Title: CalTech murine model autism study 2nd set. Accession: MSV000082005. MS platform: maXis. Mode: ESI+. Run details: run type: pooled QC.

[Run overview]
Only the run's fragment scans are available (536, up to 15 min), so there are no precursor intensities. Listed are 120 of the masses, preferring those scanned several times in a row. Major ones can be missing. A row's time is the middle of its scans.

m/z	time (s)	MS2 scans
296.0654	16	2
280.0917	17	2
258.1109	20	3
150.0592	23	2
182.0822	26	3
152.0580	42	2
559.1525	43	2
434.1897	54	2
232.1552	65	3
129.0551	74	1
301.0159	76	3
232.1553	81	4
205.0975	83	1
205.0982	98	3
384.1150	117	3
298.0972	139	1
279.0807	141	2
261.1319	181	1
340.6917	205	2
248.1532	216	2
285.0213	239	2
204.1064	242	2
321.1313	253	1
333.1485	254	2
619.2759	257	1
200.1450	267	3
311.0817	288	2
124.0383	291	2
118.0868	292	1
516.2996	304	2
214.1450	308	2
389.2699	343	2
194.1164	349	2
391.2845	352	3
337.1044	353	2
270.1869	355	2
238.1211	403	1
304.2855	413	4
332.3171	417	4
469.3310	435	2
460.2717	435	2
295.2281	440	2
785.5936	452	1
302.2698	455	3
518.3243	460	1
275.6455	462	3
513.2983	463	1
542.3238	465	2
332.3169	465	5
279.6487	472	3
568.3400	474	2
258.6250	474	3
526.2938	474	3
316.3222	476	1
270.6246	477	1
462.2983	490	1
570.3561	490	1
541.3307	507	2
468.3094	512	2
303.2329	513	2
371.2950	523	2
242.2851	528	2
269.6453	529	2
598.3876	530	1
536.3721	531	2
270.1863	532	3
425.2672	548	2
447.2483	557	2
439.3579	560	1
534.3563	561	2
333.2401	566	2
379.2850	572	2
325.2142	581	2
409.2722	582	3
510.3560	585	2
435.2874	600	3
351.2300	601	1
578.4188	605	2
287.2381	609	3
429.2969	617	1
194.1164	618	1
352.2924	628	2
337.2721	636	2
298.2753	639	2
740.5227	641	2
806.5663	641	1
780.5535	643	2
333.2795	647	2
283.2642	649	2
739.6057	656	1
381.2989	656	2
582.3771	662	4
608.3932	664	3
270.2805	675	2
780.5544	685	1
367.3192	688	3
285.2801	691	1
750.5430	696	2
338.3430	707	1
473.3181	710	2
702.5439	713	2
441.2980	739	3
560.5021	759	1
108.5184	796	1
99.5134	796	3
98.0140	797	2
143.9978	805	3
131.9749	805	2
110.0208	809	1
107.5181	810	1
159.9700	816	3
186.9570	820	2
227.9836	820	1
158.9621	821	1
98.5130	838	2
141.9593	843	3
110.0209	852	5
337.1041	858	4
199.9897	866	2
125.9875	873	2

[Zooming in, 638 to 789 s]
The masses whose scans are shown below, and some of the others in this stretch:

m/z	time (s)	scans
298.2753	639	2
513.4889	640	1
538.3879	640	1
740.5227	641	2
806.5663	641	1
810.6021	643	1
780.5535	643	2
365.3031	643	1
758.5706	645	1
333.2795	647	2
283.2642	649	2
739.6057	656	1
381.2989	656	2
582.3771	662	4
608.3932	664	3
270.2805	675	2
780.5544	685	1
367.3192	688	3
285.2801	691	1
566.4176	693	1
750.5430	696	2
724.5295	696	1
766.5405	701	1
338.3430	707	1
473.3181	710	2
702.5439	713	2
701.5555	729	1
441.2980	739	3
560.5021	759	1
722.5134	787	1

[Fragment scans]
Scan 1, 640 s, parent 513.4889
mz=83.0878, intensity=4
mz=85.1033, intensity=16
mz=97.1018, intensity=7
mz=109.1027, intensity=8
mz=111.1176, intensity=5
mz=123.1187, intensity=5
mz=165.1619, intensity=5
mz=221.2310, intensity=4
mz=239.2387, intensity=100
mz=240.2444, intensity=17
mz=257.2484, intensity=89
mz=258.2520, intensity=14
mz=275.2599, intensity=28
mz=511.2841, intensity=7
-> The ion at 257.2484 would be the monomer if this is a proton-bound dimer. Tentative formulas, best first: C32H65O4+ 0.73. If right, neutral C32H64O4, [M+H]+. Small ions: 111.1176 C8H15+, 97.1018 C7H13+.

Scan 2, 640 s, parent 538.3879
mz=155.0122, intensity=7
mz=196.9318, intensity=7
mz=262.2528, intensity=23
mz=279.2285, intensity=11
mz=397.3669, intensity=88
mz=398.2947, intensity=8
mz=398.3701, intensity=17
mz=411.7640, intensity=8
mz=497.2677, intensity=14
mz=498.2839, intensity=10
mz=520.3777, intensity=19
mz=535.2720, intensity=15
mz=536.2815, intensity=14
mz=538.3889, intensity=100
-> Fragments are those of a lysophosphatidylethanolamine. Mass fits LPE 22:0, C27H56NO7P, as [M+H]+.

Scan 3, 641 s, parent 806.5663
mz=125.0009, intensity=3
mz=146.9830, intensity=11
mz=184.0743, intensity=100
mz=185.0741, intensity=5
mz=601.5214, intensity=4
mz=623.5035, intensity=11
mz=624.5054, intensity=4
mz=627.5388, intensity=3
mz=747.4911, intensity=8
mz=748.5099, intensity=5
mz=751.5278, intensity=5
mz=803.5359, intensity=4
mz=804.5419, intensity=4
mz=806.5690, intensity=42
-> Ion C46H81NO8P+, likely [M+H]+ of C46H80NO8P; structure open. (p = 0.91) Class: Glycerophospholipids.

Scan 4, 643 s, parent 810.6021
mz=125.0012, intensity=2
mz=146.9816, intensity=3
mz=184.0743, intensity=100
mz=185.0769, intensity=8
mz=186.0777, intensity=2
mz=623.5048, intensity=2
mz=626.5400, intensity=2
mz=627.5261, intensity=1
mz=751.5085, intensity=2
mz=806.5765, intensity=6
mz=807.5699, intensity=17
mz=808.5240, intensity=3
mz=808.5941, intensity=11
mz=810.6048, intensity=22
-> Ion C46H85NO8P+, likely [M+H]+ of C46H84NO8P; structure open. (p = 0.90) Class: Glycerophospholipids. This scan alone may not settle the call.

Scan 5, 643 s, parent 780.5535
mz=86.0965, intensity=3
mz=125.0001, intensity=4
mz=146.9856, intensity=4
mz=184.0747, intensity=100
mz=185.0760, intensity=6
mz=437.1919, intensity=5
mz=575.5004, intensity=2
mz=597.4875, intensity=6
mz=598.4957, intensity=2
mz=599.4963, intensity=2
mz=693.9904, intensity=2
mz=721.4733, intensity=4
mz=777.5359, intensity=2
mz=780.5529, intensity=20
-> Ion formula C42H80NNaO8P+; adduct and structure open. (p = 0.98) Class: Glycerophospholipids. Another ion of the same compound would help confirm this.

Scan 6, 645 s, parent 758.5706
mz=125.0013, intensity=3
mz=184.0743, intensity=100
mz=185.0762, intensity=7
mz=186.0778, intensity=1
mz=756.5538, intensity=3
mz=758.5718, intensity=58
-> [M+H]+ of PC 34:2, C42H80NO8P (rule-based lipid annotation).

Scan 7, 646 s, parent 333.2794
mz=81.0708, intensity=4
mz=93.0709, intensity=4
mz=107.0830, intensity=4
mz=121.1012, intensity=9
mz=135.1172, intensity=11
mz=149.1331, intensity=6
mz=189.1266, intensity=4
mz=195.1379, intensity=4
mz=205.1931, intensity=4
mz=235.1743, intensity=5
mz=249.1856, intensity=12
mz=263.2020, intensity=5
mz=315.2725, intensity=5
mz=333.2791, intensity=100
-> Ion formula C22H37O2+; adduct and structure open. (p = 1.00)

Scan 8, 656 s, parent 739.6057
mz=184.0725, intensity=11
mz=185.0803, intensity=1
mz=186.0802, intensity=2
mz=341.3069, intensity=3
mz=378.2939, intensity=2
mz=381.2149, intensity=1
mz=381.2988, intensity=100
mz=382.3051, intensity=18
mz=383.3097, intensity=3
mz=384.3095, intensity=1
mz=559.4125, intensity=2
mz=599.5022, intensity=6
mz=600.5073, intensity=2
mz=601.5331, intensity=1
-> Tentative composition C42H84NaO8+. Another ion of the same compound would help confirm this. (p = 0.50)

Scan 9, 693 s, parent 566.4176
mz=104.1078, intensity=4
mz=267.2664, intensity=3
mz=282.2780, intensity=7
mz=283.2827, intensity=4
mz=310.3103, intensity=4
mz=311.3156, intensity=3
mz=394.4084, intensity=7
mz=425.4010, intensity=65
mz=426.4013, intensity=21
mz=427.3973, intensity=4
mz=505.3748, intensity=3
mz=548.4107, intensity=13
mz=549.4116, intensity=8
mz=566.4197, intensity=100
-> Fragments are those of a lysophosphatidylethanolamine. Mass fits LPE 24:0, C29H60NO7P, as [M+H]+.

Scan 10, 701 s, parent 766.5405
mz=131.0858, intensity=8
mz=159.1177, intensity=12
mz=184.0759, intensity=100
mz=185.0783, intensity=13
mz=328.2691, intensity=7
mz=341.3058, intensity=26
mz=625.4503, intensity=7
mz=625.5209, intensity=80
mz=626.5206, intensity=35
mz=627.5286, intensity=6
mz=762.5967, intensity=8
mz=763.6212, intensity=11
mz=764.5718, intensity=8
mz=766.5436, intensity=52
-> Ion formula C43H77NO8P+; adduct and structure open. (p = 0.99) Class: Glycerophospholipids.

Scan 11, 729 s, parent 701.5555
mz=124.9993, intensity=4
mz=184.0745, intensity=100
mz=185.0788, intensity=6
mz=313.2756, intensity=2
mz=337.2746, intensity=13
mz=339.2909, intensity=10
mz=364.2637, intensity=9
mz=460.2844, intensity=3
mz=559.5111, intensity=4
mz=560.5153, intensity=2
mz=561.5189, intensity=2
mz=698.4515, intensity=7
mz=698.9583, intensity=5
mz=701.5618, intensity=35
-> [M+H]+ of SM 34:2;O2, C39H77N2O6P. (p = 0.93)

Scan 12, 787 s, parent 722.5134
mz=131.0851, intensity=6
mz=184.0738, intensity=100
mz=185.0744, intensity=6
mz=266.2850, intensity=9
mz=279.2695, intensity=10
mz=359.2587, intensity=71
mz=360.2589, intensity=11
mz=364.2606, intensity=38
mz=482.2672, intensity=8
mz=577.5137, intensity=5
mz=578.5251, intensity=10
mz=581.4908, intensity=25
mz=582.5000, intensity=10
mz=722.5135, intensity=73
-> Ion formula C41H73NO7P+; adduct and structure open. (p = 1.00) Class: Glycerophospholipids.

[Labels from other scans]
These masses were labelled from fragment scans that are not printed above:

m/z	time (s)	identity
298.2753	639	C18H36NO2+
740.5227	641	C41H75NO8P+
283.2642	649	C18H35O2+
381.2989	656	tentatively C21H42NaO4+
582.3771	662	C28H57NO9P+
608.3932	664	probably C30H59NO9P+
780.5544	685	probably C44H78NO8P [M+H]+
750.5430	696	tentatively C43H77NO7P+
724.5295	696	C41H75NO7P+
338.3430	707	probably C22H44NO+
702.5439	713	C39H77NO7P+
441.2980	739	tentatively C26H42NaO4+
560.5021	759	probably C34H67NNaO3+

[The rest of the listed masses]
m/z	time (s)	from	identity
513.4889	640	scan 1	not assigned
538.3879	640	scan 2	LPE 22:0, C27H56NO7P [M+H]+
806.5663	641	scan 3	probably C46H80NO8P [M+H]+
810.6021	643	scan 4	probably C46H84NO8P [M+H]+
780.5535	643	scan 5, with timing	probably [M+Na]+ of the molecule that gives 758.5706 (PC 34:2)
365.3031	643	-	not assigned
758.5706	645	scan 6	PC 34:2, C42H80NO8P [M+H]+
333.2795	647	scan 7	C22H37O2+
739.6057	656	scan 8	tentatively C42H84NaO8+
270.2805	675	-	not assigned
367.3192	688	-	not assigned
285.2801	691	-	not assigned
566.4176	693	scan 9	LPE 24:0, C29H60NO7P [M+H]+
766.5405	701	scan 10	C43H77NO8P+
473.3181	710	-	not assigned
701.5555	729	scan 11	SM 34:2;O2, C39H77N2O6P [M+H]+
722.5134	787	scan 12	C41H73NO7P+

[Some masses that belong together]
- At 645 s, 2 masses probably come from one molecule, PC 34:2 (C42H80NO8P): 758.5706 [M+H]+ and 780.5535 [M+Na]+.